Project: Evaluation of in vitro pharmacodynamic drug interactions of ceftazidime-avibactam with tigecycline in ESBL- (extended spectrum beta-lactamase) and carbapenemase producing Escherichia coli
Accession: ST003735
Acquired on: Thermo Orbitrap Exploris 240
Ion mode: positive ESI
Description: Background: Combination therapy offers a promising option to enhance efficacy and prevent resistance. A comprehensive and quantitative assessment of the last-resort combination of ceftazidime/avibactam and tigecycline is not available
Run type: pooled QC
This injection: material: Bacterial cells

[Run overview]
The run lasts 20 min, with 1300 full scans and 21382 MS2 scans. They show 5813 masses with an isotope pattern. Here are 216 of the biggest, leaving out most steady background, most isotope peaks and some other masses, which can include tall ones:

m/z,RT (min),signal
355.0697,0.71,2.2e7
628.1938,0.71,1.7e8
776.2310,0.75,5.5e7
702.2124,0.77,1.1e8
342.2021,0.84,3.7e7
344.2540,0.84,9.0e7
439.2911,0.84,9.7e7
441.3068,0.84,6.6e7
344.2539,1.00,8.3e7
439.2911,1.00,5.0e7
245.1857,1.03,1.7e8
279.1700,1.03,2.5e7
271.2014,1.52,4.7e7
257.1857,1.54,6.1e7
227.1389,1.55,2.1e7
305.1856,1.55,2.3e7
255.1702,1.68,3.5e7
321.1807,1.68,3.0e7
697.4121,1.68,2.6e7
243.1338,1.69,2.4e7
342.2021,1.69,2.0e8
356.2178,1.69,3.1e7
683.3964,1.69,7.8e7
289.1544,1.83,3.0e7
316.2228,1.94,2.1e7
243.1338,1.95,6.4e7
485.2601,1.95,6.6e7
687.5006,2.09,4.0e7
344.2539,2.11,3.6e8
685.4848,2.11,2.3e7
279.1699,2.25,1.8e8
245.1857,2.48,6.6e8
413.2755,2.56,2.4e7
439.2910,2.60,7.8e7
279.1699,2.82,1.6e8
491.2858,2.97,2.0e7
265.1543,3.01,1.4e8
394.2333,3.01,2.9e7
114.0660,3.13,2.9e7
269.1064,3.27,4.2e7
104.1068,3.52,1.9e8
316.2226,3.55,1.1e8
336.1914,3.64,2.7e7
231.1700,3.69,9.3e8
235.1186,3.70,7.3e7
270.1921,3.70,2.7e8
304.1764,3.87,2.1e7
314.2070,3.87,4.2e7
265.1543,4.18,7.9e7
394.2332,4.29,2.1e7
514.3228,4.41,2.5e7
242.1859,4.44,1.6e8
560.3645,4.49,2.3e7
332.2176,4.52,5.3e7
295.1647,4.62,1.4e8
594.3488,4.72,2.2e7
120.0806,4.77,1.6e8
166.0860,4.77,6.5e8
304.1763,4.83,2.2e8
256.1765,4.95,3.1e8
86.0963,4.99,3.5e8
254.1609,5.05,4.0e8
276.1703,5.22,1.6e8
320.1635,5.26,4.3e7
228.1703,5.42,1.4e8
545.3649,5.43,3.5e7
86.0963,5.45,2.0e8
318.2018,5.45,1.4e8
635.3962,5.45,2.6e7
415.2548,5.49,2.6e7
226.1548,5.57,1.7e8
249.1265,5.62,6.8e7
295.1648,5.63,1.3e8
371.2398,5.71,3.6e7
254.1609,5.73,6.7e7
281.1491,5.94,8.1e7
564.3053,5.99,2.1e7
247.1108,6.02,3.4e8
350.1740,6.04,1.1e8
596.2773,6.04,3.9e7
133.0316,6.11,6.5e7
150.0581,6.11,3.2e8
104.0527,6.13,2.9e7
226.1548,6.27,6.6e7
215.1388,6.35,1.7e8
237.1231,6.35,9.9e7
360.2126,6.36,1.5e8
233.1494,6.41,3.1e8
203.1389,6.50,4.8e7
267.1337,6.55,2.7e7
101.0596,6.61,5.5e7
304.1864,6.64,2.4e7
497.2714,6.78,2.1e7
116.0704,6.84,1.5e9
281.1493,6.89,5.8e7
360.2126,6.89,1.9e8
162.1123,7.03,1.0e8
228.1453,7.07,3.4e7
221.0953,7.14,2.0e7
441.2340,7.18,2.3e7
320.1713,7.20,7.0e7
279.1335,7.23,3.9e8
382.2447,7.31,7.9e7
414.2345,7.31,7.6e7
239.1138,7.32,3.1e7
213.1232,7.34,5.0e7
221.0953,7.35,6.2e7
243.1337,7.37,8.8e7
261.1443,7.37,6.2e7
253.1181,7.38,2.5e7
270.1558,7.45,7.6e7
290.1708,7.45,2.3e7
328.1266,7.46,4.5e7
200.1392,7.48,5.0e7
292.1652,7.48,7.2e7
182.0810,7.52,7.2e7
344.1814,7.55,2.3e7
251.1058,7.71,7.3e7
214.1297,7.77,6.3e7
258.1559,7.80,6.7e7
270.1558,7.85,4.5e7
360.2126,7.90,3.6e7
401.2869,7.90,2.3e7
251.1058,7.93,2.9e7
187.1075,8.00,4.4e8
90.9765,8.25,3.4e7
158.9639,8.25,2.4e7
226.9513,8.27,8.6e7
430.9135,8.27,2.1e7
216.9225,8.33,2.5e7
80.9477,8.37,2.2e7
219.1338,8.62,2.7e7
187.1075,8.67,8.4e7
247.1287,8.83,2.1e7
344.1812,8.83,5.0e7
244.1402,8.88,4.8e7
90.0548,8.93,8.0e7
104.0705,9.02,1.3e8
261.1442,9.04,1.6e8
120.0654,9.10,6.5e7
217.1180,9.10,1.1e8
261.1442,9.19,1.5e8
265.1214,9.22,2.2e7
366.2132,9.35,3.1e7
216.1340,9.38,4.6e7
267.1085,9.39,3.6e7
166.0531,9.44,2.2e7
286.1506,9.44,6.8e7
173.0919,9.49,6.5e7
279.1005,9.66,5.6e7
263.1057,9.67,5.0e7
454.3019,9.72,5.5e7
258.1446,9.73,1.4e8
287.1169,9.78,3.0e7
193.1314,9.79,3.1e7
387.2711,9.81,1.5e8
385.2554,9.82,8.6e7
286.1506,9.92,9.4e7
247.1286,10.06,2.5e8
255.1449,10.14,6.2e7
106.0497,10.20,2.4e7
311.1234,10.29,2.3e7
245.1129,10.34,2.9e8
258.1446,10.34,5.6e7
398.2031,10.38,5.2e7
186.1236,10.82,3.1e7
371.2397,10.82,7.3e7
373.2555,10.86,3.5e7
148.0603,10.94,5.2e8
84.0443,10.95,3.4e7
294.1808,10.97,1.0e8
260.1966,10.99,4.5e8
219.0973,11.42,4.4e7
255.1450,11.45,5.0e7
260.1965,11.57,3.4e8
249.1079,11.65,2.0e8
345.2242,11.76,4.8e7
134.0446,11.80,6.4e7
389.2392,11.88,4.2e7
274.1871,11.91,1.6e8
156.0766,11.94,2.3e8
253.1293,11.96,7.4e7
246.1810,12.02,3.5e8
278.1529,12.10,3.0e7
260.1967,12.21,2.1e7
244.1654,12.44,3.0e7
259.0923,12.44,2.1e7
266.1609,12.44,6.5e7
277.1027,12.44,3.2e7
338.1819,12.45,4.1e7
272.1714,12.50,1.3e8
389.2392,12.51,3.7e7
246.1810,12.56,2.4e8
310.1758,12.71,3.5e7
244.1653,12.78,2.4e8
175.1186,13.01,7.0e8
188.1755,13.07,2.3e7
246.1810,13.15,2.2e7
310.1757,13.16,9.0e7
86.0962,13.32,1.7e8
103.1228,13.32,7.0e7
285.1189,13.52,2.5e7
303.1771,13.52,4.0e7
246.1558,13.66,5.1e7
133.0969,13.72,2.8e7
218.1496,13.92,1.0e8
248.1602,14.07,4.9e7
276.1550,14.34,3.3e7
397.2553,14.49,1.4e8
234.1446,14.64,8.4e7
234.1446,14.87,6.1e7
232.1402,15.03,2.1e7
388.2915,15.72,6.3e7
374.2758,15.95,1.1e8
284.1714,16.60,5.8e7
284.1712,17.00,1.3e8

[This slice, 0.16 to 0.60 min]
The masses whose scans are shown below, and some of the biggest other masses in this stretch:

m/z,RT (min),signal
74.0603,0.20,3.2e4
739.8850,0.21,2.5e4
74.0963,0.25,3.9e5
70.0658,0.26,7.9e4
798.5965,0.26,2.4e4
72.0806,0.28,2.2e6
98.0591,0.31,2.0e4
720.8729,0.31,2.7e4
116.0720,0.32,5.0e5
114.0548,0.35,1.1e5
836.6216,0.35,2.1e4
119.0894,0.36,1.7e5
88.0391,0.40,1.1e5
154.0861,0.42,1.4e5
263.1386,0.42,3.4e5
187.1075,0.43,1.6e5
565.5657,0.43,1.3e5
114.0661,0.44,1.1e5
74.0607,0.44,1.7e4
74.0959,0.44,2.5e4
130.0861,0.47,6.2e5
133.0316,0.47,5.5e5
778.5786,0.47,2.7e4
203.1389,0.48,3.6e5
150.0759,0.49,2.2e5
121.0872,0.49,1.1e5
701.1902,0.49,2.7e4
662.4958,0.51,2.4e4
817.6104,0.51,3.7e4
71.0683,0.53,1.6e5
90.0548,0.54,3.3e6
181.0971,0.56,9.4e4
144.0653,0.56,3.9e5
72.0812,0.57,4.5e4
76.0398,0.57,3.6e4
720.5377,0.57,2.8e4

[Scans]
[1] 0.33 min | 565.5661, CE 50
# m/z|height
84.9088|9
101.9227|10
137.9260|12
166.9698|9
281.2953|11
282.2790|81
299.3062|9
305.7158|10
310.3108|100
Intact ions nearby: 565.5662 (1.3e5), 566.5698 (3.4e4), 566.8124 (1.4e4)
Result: [M+H]+ of C36H72N2O2; a weak lead is N-[2-(hexadecanoylamino)ethyl]octadecanamide, CCCCCCCCCCCCCCCCCC(=O)NCCNC(=O)CCCCCCCCCCCCCCC or something close to it.
Structure candidates for C36H72N2O2 [M+H]+, most likely first: 0.41 N-[2-(hexadecanoylamino)ethyl]octadecanamide, CCCCCCCCCCCCCCCCCC(=O)NCCNC(=O)CCCCCCCCCCCCCCC | 0.59 other
Annotated peaks: 310.3108 = C20H40NO+ | 299.3062 = C18H39N2O+ | 282.2790 = C18H36NO+ | 281.2953 = C18H37N2+

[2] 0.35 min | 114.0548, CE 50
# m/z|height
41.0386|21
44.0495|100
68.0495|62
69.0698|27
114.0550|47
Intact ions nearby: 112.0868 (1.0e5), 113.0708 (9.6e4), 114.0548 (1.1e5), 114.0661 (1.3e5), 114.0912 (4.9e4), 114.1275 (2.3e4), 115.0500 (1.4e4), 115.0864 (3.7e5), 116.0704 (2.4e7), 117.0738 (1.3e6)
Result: Ion C5H8NO2+, likely [M+H]+ of C5H7NO2; structure open. The spectrum may be mixed.
Structure candidates, most likely first: 0.11 1-Pyrroline-5-carboxylic acid, O=C(O)C1CCC=N1 as [M+H]+ | 0.06 Acetic acid, 2-(prop-2-ynylamino)-, C#CCNCC(=O)O as [M+H]+ | 0.06 Propargylglycine, C#CCC(N)C(=O)O as [M+H]+ | 0.03 4-hydroxyproline, O=C(O)C1CC(O)CN1 as [M+H-H2O]+ | 0.74 other
Annotated peaks: 114.0550 = C5H8NO2+ (precursor) | 68.0495 = C4H6N+ | 44.0495 = C2H6N+ | 41.0386 = C3H5+

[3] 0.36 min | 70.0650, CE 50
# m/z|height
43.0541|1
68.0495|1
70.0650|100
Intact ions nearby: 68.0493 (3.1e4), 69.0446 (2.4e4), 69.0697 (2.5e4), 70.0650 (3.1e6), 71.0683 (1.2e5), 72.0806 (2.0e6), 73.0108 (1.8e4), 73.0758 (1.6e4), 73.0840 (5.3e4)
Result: Composition C4H8N+; not identified further.
Annotated peaks: 70.0650 = C4H8N+ (precursor) | 43.0541 = C3H7+

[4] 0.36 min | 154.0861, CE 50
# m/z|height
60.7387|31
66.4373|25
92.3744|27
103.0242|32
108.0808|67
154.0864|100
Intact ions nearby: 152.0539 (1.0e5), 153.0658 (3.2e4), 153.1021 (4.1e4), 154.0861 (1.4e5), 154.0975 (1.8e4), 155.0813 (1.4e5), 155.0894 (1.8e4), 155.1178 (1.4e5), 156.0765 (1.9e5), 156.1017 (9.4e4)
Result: Composition C8H12NO2+; not identified further. This scan alone may not settle the call.

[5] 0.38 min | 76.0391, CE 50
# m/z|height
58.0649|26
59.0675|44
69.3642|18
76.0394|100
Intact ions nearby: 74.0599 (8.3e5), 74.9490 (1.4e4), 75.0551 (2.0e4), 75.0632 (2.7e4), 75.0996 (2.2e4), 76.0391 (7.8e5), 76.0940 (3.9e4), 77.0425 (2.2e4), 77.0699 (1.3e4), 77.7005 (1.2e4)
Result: Ion formula probably C2H6NO2+.

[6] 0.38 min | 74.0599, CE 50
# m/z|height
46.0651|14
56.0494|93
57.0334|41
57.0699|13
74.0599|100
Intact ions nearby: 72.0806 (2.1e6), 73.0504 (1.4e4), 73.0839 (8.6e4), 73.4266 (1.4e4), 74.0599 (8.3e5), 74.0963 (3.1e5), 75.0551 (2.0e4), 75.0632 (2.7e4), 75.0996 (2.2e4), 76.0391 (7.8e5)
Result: Ion C3H8NO+, likely [M+H]+ of C3H7NO; structure open.
Structure candidates for C3H7NO [M+H]+, most likely first: 0.39 Aminoacetone, CC(=O)CN | 0.09 Propanamide, CCC(N)=O | 0.03 2-aminoprop-2-en-1-ol, C=C(N)CO | 0.49 other
Annotated peaks: 74.0599 = C3H8NO+ (precursor) | 57.0334 = C3H5O+ | 56.0494 = C3H6N+ | 46.0651 = C2H8N+

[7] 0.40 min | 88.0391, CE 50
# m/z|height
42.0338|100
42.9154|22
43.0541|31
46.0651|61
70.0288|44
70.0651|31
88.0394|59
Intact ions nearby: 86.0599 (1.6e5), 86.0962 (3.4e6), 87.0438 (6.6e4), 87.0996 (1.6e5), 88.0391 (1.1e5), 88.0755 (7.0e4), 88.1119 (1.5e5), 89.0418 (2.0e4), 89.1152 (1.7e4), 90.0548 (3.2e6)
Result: Losses from the precursor: H2O to 70.0288, CH2O2 to 42.0338. Low-mass fragments fit 70.0288 C3H4NO+, 42.0338 C2H4N+. The spectrum may be mixed.

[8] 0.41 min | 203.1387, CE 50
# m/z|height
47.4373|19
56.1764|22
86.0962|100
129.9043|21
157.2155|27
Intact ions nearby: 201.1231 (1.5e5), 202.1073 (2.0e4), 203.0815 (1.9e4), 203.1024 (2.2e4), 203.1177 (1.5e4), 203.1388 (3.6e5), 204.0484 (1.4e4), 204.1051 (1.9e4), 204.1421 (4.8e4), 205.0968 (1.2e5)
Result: Ion C9H19N2O3+, likely [M+H]+ of C9H18N2O3; structure open. This scan alone may not settle the call.
Structure candidates for C9H18N2O3 [M+H]+, most likely first: 0.48 Ala-Leu, CC(C)CC(NC(=O)C(C)N)C(=O)O | 0.09 Ala-Ile, CCC(C)C(NC(=O)C(C)N)C(=O)O | 0.43 other
Annotated peaks: 86.0962 = C5H12N+

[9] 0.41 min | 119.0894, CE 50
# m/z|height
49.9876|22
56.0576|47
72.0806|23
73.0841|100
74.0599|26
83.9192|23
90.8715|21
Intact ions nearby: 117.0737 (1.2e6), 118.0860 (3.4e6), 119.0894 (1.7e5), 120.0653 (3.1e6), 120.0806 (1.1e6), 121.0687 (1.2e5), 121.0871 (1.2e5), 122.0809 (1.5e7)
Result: Losses from the precursor: CH2O2 to 73.0841.

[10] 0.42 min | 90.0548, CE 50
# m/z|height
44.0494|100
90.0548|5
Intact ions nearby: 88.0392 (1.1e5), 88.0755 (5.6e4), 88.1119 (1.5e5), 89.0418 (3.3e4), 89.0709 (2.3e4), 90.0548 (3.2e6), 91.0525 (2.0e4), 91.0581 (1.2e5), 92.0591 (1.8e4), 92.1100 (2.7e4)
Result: [M+H]+ of C3H7NO2; best candidate, uncertain: Alanine, CC(N)C(=O)O. Class: Carboxylic acids and derivatives.
Structure candidates for C3H7NO2 [M+H]+, most likely first: 0.51 Alanine, CC(N)C(=O)O | 0.13 Sarcosine, CNCC(=O)O | 0.36 other
Annotated peaks: 90.0548 = C3H8NO2+ (precursor) | 44.0494 = C2H6N+

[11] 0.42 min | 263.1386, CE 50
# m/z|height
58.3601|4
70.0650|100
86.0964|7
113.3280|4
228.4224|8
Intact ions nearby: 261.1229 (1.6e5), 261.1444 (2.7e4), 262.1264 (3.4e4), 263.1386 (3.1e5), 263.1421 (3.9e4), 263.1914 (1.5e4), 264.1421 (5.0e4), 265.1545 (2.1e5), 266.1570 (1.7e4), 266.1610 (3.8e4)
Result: Ion formula probably C14H19N2O3+.
Structure candidates for C14H18N2O3 [M+H]+, most likely first: 0.28 Prolylyphenylalanine, O=C(O)C(Cc1ccccc1)NC(=O)C1CCCN1 | 0.72 other
Annotated peaks: 86.0964 = C5H12N+ | 70.0650 = C4H8N+

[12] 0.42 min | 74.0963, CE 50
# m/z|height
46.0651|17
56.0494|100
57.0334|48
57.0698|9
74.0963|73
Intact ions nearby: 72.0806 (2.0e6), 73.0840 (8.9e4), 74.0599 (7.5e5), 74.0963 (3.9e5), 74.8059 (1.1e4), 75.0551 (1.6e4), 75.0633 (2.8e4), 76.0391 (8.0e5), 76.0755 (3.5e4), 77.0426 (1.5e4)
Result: Ion C4H12N+, likely [M+H]+ of C4H11N; structure open. The spectrum may be mixed.

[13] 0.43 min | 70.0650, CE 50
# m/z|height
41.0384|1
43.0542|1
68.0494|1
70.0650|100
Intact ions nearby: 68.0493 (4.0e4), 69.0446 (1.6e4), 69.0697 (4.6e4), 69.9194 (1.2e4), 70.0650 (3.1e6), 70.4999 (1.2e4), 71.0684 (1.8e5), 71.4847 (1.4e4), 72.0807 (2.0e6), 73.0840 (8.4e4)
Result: Composition C4H8N+; not identified further.
Annotated peaks: 70.0650 = C4H8N+ (precursor) | 43.0542 = C3H7+ | 41.0384 = C3H5+

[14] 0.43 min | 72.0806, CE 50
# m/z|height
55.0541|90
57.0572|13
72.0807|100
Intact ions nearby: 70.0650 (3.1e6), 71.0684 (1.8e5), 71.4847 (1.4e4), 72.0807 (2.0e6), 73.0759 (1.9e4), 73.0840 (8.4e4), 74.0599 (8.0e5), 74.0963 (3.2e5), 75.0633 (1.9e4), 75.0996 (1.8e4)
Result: Composition C4H10N+; not identified further. Possibly formed in the source.
Annotated peaks: 72.0807 = C4H10N+ (precursor) | 55.0541 = C4H7+

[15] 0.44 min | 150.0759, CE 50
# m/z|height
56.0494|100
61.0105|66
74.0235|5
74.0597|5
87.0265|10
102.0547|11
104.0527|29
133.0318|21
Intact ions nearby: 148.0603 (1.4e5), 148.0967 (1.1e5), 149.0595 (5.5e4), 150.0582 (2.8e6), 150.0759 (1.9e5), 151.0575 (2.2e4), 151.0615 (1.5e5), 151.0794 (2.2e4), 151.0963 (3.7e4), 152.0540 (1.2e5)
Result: Ion C5H12NO4+, likely [M+H]+ of C5H11NO4; structure open. Some main peaks are unassigned, so the spectrum may be mixed. The spectrum may be mixed.

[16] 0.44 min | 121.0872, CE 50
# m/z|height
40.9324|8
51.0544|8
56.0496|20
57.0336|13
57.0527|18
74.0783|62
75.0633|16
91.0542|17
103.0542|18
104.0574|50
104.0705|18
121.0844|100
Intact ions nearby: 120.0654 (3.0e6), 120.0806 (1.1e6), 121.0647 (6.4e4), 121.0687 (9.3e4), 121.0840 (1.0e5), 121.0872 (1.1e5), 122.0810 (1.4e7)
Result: Low-mass fragments fit 91.0542 C7H7+, 56.0496 C3H6N+. Often a marker: 91.0542 (benzyl or tropylium); isomers are possible. The spectrum may be mixed.

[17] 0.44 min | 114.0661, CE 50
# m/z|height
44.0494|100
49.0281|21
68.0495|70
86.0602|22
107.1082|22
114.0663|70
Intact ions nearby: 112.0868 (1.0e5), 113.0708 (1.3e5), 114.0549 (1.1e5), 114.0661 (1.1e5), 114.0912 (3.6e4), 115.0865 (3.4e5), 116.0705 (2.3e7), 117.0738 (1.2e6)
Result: Ion C4H8N3O+, likely [M+H]+ of C4H7N3O; structure open. The spectrum may be mixed.

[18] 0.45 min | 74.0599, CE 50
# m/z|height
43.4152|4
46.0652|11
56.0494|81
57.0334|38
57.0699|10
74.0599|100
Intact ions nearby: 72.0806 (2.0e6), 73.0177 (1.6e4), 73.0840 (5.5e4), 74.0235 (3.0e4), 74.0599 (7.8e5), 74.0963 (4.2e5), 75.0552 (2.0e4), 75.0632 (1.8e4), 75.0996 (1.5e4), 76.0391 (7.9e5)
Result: Ion C3H8NO+, likely [M+H]+ of C3H7NO; structure open.
Structure candidates for C3H7NO [M+H]+, most likely first: 0.39 Aminoacetone, CC(=O)CN | 0.09 Propanamide, CCC(N)=O | 0.03 2-aminoprop-2-en-1-ol, C=C(N)CO | 0.49 other
Annotated peaks: 74.0599 = C3H8NO+ (precursor) | 57.0334 = C3H5O+ | 56.0494 = C3H6N+ | 46.0652 = C2H8N+

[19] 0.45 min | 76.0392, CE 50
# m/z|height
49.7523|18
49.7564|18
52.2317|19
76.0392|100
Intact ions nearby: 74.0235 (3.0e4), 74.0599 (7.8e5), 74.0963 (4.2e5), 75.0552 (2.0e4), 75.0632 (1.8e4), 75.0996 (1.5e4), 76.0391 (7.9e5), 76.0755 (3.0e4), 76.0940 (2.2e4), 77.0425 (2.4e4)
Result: Ion formula probably C2H6NO2+. This scan alone may not settle the call.

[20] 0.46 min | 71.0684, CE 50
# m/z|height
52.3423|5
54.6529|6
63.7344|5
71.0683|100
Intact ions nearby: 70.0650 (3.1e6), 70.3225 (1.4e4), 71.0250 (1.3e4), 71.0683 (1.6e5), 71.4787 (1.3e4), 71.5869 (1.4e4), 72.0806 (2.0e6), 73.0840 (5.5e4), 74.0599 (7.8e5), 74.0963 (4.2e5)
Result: Composition C4H8N+; not identified further. The selected precursor is its M+1 isotope peak.

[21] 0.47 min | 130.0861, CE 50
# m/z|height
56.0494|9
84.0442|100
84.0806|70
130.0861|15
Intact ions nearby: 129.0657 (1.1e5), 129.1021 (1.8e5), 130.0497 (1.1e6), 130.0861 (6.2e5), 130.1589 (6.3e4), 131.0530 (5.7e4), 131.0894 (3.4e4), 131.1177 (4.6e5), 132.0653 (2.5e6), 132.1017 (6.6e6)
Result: [M+H]+ of C6H11NO2; best candidate, uncertain: Pipecolic acid, O=C(O)C1CCCCN1. The spectrum may be mixed.
Structure candidates for C6H11NO2 [M+H]+, most likely first: 0.70 Pipecolic acid, O=C(O)C1CCCCN1 | 0.30 other
Annotated peaks: 130.0861 = C6H12NO2+ (precursor) | 84.0806 = C5H10N+ | 84.0442 = C4H6NO+ | 56.0494 = C3H6N+

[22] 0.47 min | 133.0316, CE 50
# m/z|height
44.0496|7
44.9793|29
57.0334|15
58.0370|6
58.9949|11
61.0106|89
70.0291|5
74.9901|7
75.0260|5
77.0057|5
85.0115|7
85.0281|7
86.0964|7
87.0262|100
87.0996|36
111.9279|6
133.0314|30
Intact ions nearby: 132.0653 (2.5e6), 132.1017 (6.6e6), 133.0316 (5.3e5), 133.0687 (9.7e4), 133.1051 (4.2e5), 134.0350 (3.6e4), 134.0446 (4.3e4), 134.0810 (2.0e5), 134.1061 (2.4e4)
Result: Ion C5H9O2S+, likely [M+H]+ of C5H8O2S; structure open. The spectrum may be mixed.
Structure candidates for C5H8O2S [M+H]+, most likely first: 0.19 3-methylsulfanyloxolan-2-one, CSC1CCOC1=O | 0.81 other
Annotated peaks: 133.0314 = C5H9O2S+ (precursor) | 87.0262 = C4H7S+ | 85.0281 = C4H5O2+ | 85.0115 = C4H5S+ | 77.0057 = C2H5OS+ | 75.0260 = C3H7S+ | 74.9901 = C2H3OS+ | 61.0106 = C2H5S+ | 58.9949 = C2H3S+ | 57.0334 = C3H5O+ | 44.9793 = CHS+

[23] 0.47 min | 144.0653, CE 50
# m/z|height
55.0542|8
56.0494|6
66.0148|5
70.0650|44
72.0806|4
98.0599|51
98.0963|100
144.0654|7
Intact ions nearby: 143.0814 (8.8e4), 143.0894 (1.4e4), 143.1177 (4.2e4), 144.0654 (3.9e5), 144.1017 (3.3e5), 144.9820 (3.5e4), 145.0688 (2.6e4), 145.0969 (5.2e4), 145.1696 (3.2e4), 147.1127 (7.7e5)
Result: Ion C6H10NO3+, likely [M+H]+ of C6H9NO3; structure open.

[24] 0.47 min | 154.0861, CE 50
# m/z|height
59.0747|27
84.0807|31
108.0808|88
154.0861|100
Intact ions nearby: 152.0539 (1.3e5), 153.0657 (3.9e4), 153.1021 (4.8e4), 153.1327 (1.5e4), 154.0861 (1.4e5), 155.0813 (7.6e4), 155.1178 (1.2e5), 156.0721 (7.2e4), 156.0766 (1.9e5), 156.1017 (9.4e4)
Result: Ion C8H12NO2+, likely [M+H]+ of C8H11NO2; structure open.
Annotated peaks: 154.0861 = C8H12NO2+ (precursor) | 108.0808 = C7H10N+ | 84.0807 = C5H10N+

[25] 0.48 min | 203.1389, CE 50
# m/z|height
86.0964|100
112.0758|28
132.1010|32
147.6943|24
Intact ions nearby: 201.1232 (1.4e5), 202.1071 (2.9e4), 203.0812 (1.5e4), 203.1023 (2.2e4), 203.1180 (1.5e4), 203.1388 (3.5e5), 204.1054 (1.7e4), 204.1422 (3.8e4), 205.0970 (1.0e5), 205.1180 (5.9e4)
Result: Ion C9H19N2O3+, likely [M+H]+ of C9H18N2O3; structure open.
Structure candidates for C9H18N2O3 [M+H]+, most likely first: 0.34 Ala-Leu, CC(C)CC(NC(=O)C(C)N)C(=O)O | 0.04 Ala-Ile, CCC(C)C(NC(=O)C(C)N)C(=O)O | 0.62 other
Annotated peaks: 132.1010 = C6H14NO2+ | 112.0758 = C6H10NO+ | 86.0964 = C5H12N+

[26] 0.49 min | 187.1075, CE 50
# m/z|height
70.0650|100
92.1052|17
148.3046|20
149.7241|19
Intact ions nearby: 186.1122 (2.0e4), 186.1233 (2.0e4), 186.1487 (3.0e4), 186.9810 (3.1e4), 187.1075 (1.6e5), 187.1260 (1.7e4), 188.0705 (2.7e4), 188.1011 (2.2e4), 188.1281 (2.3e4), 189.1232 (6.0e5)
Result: Composition C8H15N2O3+; not identified further.
Structure candidates for C8H14N2O3 [M+H]+, most likely first: 0.11 Alanyl-proline, CC(N)C(=O)N1CCCC1C(=O)O | 0.05 Methyl prolylglycinate, COC(=O)CNC(=O)C1CCCN1 | 0.84 other
Annotated peaks: 70.0650 = C4H8N+

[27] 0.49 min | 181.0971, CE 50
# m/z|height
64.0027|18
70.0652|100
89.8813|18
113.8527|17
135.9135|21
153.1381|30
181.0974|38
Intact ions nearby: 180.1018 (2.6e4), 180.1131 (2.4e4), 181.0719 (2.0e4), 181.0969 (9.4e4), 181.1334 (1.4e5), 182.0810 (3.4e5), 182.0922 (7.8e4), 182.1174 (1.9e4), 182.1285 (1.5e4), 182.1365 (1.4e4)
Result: Ion formula probably C9H13N2O2+. The spectrum may be mixed.

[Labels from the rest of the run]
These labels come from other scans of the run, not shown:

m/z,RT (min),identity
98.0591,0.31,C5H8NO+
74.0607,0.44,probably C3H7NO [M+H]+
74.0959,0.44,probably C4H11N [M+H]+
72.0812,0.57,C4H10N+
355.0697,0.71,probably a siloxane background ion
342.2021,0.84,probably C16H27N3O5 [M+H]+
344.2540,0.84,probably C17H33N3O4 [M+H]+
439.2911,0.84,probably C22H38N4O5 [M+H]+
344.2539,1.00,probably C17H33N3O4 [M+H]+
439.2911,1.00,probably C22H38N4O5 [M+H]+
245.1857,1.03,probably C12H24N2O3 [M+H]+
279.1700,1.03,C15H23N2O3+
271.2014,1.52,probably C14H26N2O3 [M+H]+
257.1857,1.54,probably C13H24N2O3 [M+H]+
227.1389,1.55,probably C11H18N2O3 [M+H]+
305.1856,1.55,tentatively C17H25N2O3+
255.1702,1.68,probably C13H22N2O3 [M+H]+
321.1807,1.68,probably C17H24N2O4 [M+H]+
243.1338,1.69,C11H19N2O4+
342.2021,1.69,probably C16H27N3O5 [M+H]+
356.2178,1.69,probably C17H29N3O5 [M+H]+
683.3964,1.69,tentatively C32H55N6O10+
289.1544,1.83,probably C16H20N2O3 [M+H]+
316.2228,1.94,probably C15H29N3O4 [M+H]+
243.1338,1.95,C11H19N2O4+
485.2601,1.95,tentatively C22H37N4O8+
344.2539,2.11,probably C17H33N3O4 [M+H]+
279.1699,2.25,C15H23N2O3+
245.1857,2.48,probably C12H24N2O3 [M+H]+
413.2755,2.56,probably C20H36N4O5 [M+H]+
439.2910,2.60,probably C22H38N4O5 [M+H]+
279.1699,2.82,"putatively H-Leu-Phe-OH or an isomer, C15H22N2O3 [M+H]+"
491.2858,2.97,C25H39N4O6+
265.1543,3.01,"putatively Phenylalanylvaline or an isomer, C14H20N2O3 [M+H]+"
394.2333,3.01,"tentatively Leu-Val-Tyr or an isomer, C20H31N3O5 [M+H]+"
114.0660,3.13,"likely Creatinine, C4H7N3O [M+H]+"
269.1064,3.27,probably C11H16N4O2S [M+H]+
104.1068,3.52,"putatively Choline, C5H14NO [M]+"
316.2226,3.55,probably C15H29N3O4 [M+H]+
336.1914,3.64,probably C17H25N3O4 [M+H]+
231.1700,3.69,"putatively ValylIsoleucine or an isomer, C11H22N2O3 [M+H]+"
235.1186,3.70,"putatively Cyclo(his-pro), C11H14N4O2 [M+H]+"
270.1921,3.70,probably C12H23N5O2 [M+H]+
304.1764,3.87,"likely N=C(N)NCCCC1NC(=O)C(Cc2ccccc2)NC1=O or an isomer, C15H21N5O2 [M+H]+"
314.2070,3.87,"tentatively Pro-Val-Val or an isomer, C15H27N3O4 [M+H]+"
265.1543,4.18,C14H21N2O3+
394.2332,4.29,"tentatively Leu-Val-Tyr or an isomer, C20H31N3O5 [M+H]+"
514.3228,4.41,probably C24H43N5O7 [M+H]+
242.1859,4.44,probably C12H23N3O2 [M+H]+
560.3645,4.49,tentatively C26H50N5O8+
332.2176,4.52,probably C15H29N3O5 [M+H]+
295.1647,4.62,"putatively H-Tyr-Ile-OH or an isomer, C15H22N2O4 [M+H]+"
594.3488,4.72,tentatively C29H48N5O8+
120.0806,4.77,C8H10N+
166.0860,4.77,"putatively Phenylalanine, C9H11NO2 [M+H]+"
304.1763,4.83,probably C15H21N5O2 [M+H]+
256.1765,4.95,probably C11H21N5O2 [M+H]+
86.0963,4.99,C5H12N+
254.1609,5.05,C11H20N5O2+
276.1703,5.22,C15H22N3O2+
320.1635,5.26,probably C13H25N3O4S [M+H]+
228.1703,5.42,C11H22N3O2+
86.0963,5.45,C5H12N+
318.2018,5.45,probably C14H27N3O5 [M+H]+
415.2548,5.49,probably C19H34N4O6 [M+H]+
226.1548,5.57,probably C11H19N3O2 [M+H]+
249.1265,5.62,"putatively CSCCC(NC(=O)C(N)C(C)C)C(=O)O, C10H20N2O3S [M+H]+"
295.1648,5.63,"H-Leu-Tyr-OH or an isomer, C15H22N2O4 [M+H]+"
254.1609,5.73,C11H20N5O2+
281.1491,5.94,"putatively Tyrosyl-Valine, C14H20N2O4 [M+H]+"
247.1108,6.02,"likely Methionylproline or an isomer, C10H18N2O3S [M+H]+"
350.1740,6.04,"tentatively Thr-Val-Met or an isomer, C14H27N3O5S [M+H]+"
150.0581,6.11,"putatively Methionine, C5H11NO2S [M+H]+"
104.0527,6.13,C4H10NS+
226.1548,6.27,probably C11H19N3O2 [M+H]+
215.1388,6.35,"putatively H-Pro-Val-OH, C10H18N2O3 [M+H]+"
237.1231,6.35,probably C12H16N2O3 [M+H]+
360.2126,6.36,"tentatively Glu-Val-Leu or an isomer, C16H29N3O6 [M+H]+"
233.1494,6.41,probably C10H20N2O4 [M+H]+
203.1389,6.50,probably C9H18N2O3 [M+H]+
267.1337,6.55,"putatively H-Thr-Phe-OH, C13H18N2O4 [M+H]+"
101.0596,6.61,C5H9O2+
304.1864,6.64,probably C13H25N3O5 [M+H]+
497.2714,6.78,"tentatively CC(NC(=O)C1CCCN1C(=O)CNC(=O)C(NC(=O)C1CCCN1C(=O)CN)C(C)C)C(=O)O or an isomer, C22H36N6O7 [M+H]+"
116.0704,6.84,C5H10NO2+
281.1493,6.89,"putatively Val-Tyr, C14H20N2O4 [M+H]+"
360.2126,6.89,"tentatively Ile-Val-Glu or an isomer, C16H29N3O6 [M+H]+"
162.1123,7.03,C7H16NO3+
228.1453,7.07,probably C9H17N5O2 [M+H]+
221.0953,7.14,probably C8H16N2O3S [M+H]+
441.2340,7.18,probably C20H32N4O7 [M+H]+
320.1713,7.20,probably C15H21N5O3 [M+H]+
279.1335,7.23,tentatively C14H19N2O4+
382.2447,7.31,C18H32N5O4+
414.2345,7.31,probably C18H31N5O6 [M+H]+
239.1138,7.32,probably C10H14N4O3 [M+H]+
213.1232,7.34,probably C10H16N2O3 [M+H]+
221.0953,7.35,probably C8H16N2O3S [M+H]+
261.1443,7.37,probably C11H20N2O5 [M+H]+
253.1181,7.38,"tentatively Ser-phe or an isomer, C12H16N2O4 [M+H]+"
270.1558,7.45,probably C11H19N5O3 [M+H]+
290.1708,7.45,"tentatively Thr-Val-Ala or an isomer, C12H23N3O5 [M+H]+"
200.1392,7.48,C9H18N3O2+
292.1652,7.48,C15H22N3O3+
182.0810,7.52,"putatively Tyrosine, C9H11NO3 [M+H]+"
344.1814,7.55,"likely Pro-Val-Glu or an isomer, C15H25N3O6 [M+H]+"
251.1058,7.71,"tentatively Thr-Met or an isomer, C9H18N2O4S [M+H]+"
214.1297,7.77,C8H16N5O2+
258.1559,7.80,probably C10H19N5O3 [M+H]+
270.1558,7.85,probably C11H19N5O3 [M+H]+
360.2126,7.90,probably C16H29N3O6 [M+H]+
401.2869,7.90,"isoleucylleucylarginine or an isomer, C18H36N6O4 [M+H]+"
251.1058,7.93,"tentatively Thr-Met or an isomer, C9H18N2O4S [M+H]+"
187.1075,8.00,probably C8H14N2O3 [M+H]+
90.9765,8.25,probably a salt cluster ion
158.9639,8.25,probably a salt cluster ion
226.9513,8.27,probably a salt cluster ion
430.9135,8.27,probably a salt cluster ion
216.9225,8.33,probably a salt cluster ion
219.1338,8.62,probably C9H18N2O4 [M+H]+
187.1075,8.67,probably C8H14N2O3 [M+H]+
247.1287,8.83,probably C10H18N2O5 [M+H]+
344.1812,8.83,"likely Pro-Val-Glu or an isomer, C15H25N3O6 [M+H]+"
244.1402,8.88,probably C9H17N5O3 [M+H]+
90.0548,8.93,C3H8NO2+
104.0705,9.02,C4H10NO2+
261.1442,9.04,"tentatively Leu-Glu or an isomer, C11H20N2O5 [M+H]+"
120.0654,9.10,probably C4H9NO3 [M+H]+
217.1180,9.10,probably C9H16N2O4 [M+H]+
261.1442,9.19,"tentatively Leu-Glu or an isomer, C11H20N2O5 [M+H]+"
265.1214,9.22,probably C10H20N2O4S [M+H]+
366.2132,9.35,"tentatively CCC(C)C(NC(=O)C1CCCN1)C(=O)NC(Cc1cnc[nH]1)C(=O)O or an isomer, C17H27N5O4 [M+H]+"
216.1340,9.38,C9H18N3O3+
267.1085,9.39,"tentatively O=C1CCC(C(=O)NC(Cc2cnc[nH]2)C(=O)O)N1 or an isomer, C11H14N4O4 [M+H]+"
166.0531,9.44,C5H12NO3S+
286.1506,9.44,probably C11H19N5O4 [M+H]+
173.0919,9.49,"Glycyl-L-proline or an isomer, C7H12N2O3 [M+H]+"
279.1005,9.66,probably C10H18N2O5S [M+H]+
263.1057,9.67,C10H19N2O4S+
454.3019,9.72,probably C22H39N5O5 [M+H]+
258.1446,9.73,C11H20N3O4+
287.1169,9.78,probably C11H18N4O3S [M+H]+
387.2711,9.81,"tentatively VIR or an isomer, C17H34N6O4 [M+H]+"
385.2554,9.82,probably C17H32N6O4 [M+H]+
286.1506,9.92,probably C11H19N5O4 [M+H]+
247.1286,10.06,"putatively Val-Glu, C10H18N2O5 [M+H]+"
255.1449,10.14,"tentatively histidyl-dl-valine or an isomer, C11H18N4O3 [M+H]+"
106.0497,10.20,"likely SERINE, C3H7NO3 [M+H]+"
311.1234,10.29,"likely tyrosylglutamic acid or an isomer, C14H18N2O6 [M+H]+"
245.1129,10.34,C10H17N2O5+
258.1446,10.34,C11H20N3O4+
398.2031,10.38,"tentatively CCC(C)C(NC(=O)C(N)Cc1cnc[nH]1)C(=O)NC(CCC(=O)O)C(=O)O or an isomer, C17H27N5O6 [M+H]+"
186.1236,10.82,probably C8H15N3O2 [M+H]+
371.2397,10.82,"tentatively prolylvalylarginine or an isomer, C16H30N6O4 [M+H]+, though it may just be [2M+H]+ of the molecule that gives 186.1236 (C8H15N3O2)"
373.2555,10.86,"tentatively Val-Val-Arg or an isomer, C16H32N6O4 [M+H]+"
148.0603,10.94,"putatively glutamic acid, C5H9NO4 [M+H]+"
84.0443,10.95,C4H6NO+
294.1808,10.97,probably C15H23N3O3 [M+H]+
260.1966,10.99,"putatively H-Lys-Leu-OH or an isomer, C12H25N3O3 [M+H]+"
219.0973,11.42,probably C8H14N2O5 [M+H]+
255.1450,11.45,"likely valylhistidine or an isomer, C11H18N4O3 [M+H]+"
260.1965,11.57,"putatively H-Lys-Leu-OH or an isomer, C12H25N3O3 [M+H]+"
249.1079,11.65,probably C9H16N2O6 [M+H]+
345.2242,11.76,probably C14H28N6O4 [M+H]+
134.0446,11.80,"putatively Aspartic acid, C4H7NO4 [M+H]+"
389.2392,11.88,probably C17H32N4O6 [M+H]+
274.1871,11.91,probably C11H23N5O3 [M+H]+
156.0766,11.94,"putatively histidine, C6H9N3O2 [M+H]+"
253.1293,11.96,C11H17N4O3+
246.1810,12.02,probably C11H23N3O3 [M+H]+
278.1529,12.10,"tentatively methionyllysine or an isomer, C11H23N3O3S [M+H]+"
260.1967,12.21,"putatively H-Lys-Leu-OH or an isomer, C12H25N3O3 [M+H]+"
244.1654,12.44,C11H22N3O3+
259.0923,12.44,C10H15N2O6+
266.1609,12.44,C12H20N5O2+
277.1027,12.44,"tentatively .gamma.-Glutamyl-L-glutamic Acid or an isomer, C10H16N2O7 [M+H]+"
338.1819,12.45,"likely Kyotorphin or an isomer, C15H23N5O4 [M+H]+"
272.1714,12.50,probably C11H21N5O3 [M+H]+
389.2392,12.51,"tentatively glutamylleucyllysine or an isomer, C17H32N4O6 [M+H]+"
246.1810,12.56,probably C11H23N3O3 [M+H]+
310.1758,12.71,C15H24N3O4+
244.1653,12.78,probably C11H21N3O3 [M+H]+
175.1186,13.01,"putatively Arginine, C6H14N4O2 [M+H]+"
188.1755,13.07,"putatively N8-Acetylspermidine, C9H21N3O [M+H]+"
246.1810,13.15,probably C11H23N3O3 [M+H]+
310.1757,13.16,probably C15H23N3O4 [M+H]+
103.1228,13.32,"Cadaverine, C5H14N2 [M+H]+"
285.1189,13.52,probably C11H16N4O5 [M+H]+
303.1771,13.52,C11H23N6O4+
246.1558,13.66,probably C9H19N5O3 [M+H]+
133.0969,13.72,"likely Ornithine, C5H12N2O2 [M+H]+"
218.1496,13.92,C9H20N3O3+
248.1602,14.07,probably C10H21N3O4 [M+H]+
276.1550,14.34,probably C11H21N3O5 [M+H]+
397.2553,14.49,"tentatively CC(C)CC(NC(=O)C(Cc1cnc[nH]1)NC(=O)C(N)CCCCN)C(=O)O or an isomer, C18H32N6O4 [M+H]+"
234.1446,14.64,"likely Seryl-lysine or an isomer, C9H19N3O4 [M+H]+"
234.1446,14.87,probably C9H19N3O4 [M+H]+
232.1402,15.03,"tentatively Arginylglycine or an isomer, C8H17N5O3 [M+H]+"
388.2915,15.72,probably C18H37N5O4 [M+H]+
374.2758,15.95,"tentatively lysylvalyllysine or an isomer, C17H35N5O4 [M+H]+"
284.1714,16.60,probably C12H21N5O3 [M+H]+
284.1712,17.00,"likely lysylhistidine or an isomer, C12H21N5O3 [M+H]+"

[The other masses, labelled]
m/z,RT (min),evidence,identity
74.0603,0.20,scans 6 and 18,probably C3H7NO [M+H]+
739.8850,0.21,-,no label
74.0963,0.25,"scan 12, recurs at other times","probably C4H11N [M+H]+ (the spectrum may be mixed) (perhaps background, or a peak's tail)"
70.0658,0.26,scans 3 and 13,C4H8N+
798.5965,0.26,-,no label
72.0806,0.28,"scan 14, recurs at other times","C4H10N+ (perhaps background, or a peak's tail)"
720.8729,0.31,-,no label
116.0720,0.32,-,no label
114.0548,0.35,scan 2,probably C5H7NO2 [M+H]+ (the spectrum may be mixed)
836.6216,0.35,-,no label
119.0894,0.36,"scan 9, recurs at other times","no label (perhaps background, or a peak's tail)"
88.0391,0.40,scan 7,no label
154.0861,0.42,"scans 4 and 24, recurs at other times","probably C8H11NO2 [M+H]+ (perhaps background, or a peak's tail)"
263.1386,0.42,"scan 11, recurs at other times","tentatively C14H19N2O3+ (perhaps background, or a peak's tail)"
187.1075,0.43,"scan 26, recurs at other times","C8H15N2O3+ (perhaps background, or a peak's tail)"
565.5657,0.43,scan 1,"tentatively N-[2-(hexadecanoylamino)ethyl]octadecanamide or an isomer, C36H72N2O2 [M+H]+, usually a lab contaminant"
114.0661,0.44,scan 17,probably C4H7N3O [M+H]+ (the spectrum may be mixed)
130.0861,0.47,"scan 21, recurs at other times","tentatively Pipecolic acid, C6H11NO2 [M+H]+ (the spectrum may be mixed) (perhaps background, or a peak's tail)"
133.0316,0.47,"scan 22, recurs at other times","probably C5H8O2S [M+H]+ (the spectrum may be mixed) (perhaps background, or a peak's tail)"
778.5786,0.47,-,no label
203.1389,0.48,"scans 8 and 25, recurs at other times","probably C9H18N2O3 [M+H]+ (perhaps background, or a peak's tail)"
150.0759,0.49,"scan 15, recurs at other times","probably C5H11NO4 [M+H]+ (the spectrum may be mixed) (perhaps background, or a peak's tail)"
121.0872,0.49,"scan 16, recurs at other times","no label (perhaps background, or a peak's tail)"
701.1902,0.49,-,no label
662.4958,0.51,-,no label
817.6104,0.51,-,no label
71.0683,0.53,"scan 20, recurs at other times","perhaps an isotope peak of C4H8N+ (perhaps background, or a peak's tail)"
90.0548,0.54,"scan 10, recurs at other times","tentatively Alanine, C3H7NO2 [M+H]+ (perhaps background, or a peak's tail)"
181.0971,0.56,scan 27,tentatively C9H13N2O2+ (the spectrum may be mixed)
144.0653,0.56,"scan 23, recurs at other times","probably C6H9NO3 [M+H]+ (perhaps background, or a peak's tail)"
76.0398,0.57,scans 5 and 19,tentatively C2H6NO2+
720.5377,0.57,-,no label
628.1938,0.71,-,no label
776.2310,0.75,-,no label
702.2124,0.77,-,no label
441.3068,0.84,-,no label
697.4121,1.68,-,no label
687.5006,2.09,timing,probably [2M+H]+ of the molecule that gives 344.2539 (C17H33N3O4)
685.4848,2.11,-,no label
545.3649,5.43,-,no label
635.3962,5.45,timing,probably [2M+H]+ of the molecule that gives 318.2018 (C14H27N3O5)
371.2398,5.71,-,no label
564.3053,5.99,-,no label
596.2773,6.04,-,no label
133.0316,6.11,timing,probably [M+H-NH3]+ of the molecule that gives 150.0581 (putatively Methionine)
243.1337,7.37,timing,probably [M+H-H2O]+ of the molecule that gives 261.1443 (C11H20N2O5)
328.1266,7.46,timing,probably [M+K]+ of the molecule that gives 290.1708 (tentatively Thr-Val-Ala or an isomer)
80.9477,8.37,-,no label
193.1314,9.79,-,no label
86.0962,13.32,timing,probably [M+H-NH3]+ of the molecule that gives 103.1228 (Cadaverine)

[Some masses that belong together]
- At 2.11 min, 2 masses probably come from one molecule, C17H33N3O4: 344.2539 [M+H]+ and 687.5006 [2M+H]+.
- At 5.45 min, 2 masses probably come from one molecule, C14H27N3O5: 318.2018 [M+H]+ and 635.3962 [2M+H]+.
- At 6.11 min, 2 masses probably come from one molecule, putatively Methionine (C5H11NO2S): 150.0581 [M+H]+ and 133.0316 [M+H-NH3]+.
- At 7.37 min, 2 masses probably come from one molecule, C11H20N2O5: 261.1443 [M+H]+ and 243.1337 [M+H-H2O]+.
- At 7.45 min, 2 masses probably come from one molecule, tentatively Thr-Val-Ala or an isomer (C12H23N3O5): 290.1708 [M+H]+ and 328.1266 [M+K]+.
- At 13.32 min, 2 masses probably come from one molecule, Cadaverine (C5H14N2): 103.1228 [M+H]+ and 86.0962 [M+H-NH3]+.